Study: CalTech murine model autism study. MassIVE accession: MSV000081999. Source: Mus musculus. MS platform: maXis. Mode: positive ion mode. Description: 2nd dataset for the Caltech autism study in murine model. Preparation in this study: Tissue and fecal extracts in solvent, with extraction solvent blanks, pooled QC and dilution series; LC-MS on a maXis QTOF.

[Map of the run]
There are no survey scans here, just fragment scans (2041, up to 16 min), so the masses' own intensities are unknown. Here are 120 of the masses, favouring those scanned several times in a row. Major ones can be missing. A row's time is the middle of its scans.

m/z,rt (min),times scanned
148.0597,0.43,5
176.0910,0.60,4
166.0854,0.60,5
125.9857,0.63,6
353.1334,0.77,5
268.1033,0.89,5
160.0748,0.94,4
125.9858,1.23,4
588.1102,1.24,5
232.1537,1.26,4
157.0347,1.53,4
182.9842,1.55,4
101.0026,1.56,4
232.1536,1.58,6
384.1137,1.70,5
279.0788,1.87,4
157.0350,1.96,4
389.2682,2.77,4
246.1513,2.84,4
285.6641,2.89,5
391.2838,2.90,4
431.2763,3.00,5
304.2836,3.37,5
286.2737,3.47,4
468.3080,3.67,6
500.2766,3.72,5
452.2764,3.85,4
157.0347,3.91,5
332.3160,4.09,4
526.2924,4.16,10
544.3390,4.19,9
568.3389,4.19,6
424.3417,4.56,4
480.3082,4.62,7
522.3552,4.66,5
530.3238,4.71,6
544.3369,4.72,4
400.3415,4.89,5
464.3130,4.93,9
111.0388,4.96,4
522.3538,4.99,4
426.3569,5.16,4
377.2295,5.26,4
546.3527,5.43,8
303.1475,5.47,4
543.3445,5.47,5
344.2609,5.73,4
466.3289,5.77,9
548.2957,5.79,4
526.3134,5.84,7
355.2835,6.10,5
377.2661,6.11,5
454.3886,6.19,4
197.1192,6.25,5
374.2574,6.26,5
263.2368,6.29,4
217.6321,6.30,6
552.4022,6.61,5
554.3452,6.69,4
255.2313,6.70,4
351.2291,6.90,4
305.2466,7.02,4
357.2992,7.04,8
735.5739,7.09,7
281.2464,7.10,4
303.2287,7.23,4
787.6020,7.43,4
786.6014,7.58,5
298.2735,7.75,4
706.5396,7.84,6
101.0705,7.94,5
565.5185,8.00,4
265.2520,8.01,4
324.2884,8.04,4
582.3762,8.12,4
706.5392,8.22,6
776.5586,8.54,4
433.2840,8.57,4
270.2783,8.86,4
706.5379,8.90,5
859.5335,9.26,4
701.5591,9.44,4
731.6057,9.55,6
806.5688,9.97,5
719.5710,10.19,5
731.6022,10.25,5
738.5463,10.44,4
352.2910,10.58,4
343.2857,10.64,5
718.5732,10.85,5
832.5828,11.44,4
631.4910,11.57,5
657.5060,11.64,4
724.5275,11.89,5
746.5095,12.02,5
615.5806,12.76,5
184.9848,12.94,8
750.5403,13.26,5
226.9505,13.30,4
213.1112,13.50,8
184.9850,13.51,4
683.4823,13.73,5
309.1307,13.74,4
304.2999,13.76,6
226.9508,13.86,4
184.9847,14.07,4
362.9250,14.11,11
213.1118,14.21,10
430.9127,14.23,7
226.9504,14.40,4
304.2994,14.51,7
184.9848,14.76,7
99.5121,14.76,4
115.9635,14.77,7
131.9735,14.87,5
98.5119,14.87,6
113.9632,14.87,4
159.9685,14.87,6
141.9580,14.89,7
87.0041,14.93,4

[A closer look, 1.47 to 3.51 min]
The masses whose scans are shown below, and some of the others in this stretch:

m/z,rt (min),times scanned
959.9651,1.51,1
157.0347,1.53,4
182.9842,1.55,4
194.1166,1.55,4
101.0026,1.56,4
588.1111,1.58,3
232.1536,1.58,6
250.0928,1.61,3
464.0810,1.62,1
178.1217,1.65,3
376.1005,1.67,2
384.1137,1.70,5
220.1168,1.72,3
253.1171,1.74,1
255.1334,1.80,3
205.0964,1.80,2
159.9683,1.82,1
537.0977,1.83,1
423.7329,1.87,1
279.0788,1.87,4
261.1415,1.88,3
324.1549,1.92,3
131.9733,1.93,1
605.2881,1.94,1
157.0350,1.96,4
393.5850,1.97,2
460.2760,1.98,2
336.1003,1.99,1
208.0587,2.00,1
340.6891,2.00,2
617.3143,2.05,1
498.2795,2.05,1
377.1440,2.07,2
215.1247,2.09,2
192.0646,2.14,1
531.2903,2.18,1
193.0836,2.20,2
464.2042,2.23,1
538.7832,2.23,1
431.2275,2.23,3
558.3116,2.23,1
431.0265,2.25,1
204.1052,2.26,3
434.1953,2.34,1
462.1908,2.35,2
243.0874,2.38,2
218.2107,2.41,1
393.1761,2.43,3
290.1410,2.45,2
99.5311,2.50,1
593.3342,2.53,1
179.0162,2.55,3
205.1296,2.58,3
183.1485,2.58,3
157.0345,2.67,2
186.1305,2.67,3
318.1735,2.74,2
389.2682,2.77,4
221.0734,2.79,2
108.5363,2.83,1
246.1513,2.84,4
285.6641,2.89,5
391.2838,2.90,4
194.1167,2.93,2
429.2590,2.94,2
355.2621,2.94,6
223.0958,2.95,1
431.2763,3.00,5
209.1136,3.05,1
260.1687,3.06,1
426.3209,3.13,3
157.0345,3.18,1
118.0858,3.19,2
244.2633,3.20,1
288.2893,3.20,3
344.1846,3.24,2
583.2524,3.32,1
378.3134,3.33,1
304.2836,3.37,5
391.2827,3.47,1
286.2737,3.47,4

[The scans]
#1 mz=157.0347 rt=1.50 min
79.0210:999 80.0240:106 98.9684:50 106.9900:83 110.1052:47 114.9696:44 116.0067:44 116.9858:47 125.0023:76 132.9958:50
Ion formula C4H13O2S2+; adduct and structure open.

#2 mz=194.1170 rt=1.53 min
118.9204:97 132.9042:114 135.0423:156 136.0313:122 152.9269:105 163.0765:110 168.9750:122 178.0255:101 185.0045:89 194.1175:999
Neutral losses: C3H9N to 135.0423. Tentative composition C11H16NO2+.

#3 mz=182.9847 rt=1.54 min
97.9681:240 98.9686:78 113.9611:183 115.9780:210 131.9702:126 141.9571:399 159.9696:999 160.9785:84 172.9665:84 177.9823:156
Reads as inorganic or metal-containing ion.

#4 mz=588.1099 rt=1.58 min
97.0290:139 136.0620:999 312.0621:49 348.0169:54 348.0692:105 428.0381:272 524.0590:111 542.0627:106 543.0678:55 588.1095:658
Likely CCOC1OC(COP(=O)(O)OP(=O)(O)OCC2OC(n3cnc4c(N)ncnc43)C(O)C2O)C(O)C1O or a close isomer (C17H27N5O14P2, [M+H]+). Class: Purine nucleotides.

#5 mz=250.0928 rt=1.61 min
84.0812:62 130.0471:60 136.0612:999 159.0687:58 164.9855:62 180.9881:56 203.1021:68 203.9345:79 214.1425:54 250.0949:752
C10H12N5O3+; most likely C10H11N5O3 as [M+H]+. No structure assigned. A better scan would help confirm this.

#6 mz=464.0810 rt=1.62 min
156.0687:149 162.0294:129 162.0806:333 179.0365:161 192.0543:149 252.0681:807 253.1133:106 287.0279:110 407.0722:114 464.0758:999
Tentative composition C14H19N5O11P+.

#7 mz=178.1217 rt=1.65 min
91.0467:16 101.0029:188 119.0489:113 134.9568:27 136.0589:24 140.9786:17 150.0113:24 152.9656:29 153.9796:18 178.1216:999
Neutral losses: C3H9N to 119.0489. Tentative composition C11H16NO+. A better scan would help confirm this.

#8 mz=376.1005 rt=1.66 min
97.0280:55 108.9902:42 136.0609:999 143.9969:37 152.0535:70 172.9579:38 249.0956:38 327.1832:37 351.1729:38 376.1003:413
C12H19N5O7P+; most likely C12H18N5O7P as [M+H]+. No structure assigned. Class: Purine nucleotides.
Structure candidates for C12H18N5O7P [M+H]+, most likely first: CCOP(=O)(O)OCC1OC(n2cnc3c(N)ncnc32)C(O)C1O: 0.26; not listed: 0.74

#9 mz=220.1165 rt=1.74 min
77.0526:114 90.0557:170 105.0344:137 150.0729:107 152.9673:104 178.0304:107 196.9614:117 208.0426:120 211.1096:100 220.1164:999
Ion formula C9H18NO5+; adduct and structure open. A better scan would help confirm this.

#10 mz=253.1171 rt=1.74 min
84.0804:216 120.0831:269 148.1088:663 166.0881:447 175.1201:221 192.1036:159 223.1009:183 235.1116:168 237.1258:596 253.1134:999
Low-mass fragments fit 84.0804 C5H10N+.

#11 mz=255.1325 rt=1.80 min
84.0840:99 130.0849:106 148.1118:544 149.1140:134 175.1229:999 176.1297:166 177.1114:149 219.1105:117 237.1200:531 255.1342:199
Neutral losses: H2O to 237.1200, 2 H2O to 219.1105. Peaks explained: 219.1105 C12H15N2O2+, 177.1114 C8H17O4+, 175.1229 C11H15N2+, 148.1118 C10H14N+, 130.0849 C6H12NO2+. Tentatively pyrraline, NC(CCCCn1c(C=O)ccc1CO)C(=O)O (C12H18N2O4, [M+H]+). Class: Carboxylic acids and derivatives.
Structure candidates for C12H18N2O4 [M+H]+, most likely first: pyrraline, NC(CCCCn1c(C=O)ccc1CO)C(=O)O: 0.52; not listed: 0.48

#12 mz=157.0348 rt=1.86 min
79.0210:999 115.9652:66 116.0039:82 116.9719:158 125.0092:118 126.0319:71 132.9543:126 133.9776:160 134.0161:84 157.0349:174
Neutral losses: CH4O to 125.0092. Tentative composition C4H13O2S2+. A better scan would help confirm this.

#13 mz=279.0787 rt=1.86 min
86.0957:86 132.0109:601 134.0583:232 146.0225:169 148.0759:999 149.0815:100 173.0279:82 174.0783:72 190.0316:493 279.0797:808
Peaks explained: 148.0759 C9H10NO+, 132.0109 C4H6NO2S+. Tentatively O=C(O)C1CSC(Cc2c[nH]c3ccc(O)cc23)N1 (C13H14N2O3S, [M+H]+). Class: Carboxylic acids and derivatives.
Structure candidates for C13H14N2O3S [M+H]+, most likely first: O=C(O)C1CSC(Cc2c[nH]c3ccc(O)cc23)N1: 0.66; not listed: 0.34

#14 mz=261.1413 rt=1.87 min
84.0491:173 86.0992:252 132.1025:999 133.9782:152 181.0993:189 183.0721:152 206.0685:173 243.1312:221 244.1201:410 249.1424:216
Neutral losses: H2O to 243.1312. Low-mass fragments fit 132.1025 C6H14NO2+.

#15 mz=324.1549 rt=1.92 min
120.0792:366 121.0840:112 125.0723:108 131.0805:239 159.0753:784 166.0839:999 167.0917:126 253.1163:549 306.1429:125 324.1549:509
Neutral losses: H2O to 306.1429. Fragment formulas: 253.1163 C12H17N2O4+, 159.0753 C6H11N2O3+, 131.0805 C5H11N2O2+, 120.0792 C8H10N+. Likely Ala-Ser-Phe, CC(N)C(=O)NC(CO)C(=O)NC(Cc1ccccc1)C(=O)O or a close isomer (C15H21N3O5, [M+H]+).

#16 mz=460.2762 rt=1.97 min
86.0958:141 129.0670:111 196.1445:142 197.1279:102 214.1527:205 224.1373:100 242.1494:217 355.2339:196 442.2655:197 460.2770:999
Fragments: 442.2655 C20H36N5O6+, 242.1494 C11H20N3O3+, 214.1527 C10H20N3O2+. C20H38N5O7+; most likely C20H37N5O7 as [M+H]+. No structure assigned.

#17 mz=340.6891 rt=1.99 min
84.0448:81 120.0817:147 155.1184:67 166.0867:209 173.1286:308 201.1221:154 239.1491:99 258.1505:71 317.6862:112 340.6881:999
Low-mass fragments fit 84.0448 C4H6NO+.

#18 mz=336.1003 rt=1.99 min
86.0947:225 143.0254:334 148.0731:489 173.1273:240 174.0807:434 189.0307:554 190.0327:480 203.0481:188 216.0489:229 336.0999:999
Assigned product ions: 190.0327 C10H8NOS+, 189.0307 C6H9N2O3S+. Tentative composition C15H18N3O4S+.
Structure candidates for C15H17N3O4S [M+H]+, most likely first: O=C(O)CNC(=O)C1CSC(Cc2c[nH]c3ccc(O)cc23)N1 (in silico): 0.11; not listed: 0.89

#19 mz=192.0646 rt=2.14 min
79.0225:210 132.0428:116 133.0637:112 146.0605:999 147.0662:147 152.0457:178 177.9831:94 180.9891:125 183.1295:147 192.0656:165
Fragments: 146.0605 C9H8NO+, 132.0428 C8H6NO+. C10H10NO3+; most likely C10H9NO3 as [M+H]+. No structure assigned. Class: Indoles and derivatives.
Structure candidates for C10H9NO3 [M+H]+, most likely first: (2-oxo-2,3-dihydro-1H-indol-3-yl)acetic acid, O=C(O)CC1C(O)=Nc2ccccc21: 0.35; 5-hydroxyindole-3-acetic acid, O=C(O)Cc1c[nH]c2ccc(O)cc12: 0.04; 2-oxo-1,2,3,4-tetrahydroquinoline-4-carboxylic acid, O=C(O)C1CC(O)=Nc2ccccc21: 0.03; not listed: 0.58

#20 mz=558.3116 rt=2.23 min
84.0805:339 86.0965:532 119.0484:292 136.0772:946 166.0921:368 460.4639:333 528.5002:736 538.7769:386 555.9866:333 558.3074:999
Low-mass fragments fit 86.0965 C5H12N+, 84.0805 C5H10N+.

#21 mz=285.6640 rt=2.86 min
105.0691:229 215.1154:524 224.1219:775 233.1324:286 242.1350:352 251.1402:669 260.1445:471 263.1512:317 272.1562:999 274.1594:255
No annotation.

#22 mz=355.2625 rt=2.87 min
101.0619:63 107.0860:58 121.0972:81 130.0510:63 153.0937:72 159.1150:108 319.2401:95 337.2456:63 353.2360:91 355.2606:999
Neutral losses: 2 H2O to 319.2401. Tentative composition C24H35O2+. May be an in-source fragment.

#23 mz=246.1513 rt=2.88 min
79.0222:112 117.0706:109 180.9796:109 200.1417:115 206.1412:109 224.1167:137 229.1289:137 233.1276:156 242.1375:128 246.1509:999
Tentative composition C12H24NO2S+. A better scan would help confirm this.

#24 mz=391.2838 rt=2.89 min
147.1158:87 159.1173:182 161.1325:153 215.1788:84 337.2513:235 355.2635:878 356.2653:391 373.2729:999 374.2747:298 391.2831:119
Neutral losses: H2O to 373.2729, 2 H2O to 355.2635, 3 H2O to 337.2513. Assigned ions: 373.2729 C24H37O3+, 355.2635 C24H35O2+. [M+H]+ of C24H38O4; a weak lead is 3a,7k-chenodeoxy-cholic-acid, CC(CCC(=O)O)C1CCC2C3C(=O)CC4CC(O)CCC4(C)C3CCC12C or something close to it. Class: Steroids and steroid derivatives.
Structure candidates, most likely first: 3a,7k-chenodeoxy-cholic-acid, CC(CCC(=O)O)C1CCC2C3C(=O)CC4CC(O)CCC4(C)C3CCC12C as [M+H]+: 0.15; 3beta-Hydroxy-11-oxo-5beta-cholan-24-oic Acid, CC(CCC(=O)O)C1CCC2C3CCC4CC(O)CCC4(C)C3C(=O)CC12C as [M+H]+: 0.09; CC(CCC(=O)O)C1CCC2C3CC(=O)C4CC(O)CCC4(C)C3CCC12C as [M+H]+: 0.08; 6a,12a-Dihydroxylithocholic acid, CC(CCC(=O)O)C1CCC2C3CC(O)C4CC(O)CCC4(C)C3CC(O)C12C as [M+H-H2O]+: 0.05; CC(CCC(=O)O)C1CCC2C3CCC4CCCCC4(C)C3C(=O)C(O)C12C as [M+H]+: 0.03; not listed: 0.60

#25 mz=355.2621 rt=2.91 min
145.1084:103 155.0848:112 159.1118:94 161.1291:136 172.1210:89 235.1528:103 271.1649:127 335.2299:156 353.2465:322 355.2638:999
Tentative composition C24H35O2+. May be an in-source fragment.

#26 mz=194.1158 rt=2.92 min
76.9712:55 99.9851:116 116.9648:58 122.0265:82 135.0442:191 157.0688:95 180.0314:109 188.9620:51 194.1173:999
Tentative composition C11H16NO2+. A better scan would help confirm this.

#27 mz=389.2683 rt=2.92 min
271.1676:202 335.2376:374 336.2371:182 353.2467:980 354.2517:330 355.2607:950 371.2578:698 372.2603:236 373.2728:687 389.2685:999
Assigned product ions: 371.2578 C24H35O3+, 353.2467 C24H33O2+. Ion formula C24H37O4+; adduct and structure open. Class: Steroids and steroid derivatives.

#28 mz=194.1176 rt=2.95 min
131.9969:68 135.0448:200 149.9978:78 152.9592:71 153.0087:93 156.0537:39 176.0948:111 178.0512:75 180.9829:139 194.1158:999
Neutral losses: C3H9N to 135.0448. Tentative composition C11H16NO2+.

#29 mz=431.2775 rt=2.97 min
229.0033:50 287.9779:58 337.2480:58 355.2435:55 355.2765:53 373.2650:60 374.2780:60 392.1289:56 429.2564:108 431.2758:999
Tentative composition C24H40NaO5+. A better scan would help confirm this.

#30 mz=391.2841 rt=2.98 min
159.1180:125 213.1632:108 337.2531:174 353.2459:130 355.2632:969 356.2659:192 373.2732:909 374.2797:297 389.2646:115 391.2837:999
Fragments: 373.2732 C24H37O3+, 355.2632 C24H35O2+. Ion formula C24H39O4+; adduct and structure open. Class: Steroids and steroid derivatives.

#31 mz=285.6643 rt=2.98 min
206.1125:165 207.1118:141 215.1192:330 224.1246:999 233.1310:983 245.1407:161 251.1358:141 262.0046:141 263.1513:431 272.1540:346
No confident match or formula.

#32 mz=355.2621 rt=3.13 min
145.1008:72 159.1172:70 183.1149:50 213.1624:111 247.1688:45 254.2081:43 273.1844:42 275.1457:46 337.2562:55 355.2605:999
Fragment formulas: 213.1624 C16H21+, 145.1008 C11H13+. Ion formula C24H35O2+; adduct and structure open. May be an in-source fragment.

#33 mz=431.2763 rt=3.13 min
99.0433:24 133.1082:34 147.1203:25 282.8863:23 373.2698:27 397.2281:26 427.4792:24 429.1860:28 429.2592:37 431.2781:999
Tentative composition C24H40NaO5+. A better scan would help confirm this.

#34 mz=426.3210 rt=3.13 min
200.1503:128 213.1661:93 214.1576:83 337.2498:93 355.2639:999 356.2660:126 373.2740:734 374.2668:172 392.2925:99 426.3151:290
Peaks explained: 374.2668 C23H36NO3+, 373.2740 C24H37O3+, 355.2639 C24H35O2+. [M+NH4]+ of C24H40O5; a weak lead is cholic acid, CC(CCC(=O)O)C1CCC2C3C(O)CC4CC(O)CCC4(C)C3CC(O)C12C or something close to it. Class: Steroids and steroid derivatives.
Structure candidates for C24H40O5 [M+NH4]+, most likely first: cholic acid, CC(CCC(=O)O)C1CCC2C3C(O)CC4CC(O)CCC4(C)C3CC(O)C12C: 0.35; 1,3,12-Trihydroxycholan-24-oic acid, CC(CCC(=O)O)C1CCC2C3CCC4CC(O)CC(O)C4(C)C3CC(O)C12C: 0.08; 1beta,3alpha,7alpha-Trihydroxy-5beta-cholan-24-oic Acid, CC(CCC(=O)O)C1CCC2C3C(O)CC4CC(O)CC(O)C4(C)C3CCC12C: 0.04; not listed: 0.53

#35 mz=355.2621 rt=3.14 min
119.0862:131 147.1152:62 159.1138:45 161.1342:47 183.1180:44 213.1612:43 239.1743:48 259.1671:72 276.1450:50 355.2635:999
Fragment formulas: 259.1671 C17H23O2+, 147.1152 C11H15+, 119.0862 C9H11+. Tentative composition C24H35O2+. May be an in-source fragment.

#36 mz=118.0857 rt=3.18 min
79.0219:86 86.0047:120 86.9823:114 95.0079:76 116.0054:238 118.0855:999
Tentative composition C5H12NO2+.

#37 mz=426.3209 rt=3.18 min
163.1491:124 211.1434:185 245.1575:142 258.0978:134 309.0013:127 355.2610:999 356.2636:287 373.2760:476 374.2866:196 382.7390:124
Assigned ions: 374.2866 C20H40NO5+, 355.2610 C24H35O2+, 163.1491 C12H19+. [M+NH4]+ of C24H40O5; a weak lead is cholic acid, CC(CCC(=O)O)C1CCC2C3C(O)CC4CC(O)CCC4(C)C3CC(O)C12C or something close to it.

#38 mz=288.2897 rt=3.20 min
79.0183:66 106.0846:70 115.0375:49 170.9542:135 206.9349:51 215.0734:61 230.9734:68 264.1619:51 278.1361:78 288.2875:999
Tentative composition C17H38NO2+.

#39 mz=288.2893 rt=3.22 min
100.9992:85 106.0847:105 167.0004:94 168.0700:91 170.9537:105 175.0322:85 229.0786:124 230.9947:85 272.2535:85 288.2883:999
Tentative composition C17H38NO2+.

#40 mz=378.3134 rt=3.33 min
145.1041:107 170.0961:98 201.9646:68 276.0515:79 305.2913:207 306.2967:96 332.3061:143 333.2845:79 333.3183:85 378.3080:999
Neutral losses: CH2O2 to 332.3061. Low-mass fragments fit 170.0961 C12H12N+.

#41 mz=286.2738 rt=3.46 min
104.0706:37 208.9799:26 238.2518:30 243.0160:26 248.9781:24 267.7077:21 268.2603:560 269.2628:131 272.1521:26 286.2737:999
Peaks explained: 268.2603 C17H34NO+, 238.2518 C16H32N+, 104.0706 C4H10NO2+. C17H36NO2+; most likely C17H35NO2 as [M+H]+. No structure assigned.

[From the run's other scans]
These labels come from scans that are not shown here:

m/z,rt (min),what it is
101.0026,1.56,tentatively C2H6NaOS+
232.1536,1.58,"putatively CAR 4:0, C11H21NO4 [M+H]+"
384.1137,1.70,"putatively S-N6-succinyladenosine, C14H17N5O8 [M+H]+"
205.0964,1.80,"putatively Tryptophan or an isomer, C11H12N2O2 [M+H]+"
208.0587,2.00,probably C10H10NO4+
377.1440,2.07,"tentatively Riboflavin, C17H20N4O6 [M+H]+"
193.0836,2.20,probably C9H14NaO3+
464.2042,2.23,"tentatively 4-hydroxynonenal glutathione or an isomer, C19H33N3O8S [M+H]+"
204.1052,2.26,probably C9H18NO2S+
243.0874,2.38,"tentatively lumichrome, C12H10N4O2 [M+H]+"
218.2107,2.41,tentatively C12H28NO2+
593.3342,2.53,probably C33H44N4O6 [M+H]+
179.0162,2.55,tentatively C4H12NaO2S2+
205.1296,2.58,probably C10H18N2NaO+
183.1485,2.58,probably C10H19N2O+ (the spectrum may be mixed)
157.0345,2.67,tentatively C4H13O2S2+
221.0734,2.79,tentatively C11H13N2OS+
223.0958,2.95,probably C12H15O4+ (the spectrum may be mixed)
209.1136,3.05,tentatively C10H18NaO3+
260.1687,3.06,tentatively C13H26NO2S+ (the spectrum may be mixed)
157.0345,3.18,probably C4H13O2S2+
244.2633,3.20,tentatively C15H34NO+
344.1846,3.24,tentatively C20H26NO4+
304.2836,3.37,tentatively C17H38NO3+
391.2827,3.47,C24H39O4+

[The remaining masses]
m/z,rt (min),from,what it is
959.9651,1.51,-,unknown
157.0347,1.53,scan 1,C4H13O2S2+
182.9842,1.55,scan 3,probably an inorganic or metal-containing ion
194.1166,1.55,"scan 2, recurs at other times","tentatively C11H16NO2+ (perhaps background, or a peak's tail)"
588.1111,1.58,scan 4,"likely CCOC1OC(COP(=O)(O)OP(=O)(O)OCC2OC(n3cnc4c(N)ncnc43)C(O)C2O)C(O)C1O or an isomer, C17H27N5O14P2 [M+H]+"
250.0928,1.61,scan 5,probably C10H11N5O3 [M+H]+
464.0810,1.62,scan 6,tentatively C14H19N5O11P+
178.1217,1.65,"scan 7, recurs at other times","tentatively C11H16NO+ (perhaps background, or a peak's tail)"
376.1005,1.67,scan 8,probably C12H18N5O7P [M+H]+
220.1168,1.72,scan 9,probably C9H18NO5+
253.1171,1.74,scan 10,unknown
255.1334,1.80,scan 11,"tentatively pyrraline, C12H18N2O4 [M+H]+"
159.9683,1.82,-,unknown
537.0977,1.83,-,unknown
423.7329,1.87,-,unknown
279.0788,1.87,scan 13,"tentatively O=C(O)C1CSC(Cc2c[nH]c3ccc(O)cc23)N1, C13H14N2O3S [M+H]+"
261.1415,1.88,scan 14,unknown
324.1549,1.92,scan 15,"likely Ala-Ser-Phe or an isomer, C15H21N3O5 [M+H]+"
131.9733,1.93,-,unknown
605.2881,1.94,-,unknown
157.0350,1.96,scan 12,tentatively C4H13O2S2+
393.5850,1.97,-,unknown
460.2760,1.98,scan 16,probably C20H37N5O7 [M+H]+
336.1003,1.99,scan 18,tentatively C15H18N3O4S+
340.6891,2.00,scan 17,unknown
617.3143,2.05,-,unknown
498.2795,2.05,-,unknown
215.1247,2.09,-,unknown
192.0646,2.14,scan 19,probably C10H9NO3 [M+H]+
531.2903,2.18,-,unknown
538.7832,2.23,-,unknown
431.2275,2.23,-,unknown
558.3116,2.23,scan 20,unknown
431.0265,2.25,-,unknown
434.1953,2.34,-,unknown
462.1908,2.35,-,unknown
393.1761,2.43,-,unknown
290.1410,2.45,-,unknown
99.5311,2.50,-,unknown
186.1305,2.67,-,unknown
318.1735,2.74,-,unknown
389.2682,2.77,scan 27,C24H37O4+
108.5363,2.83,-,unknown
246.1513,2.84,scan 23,tentatively C12H24NO2S+
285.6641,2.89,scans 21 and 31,unknown
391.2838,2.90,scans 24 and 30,"tentatively 3a,7k-chenodeoxy-cholic-acid or an isomer, C24H38O4 [M+H]+"
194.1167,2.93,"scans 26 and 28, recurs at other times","tentatively C11H16NO2+ (perhaps background, or a peak's tail)"
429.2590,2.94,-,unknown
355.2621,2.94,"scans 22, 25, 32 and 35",tentatively C24H35O2+
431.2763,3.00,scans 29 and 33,tentatively C24H40NaO5+
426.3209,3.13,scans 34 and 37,"tentatively cholic acid or an isomer, C24H40O5 [M+NH4]+"
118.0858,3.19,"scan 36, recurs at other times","tentatively C5H12NO2+ (perhaps background, or a peak's tail)"
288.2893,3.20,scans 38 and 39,tentatively C17H38NO2+
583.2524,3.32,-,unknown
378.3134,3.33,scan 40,unknown
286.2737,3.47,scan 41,probably C17H35NO2 [M+H]+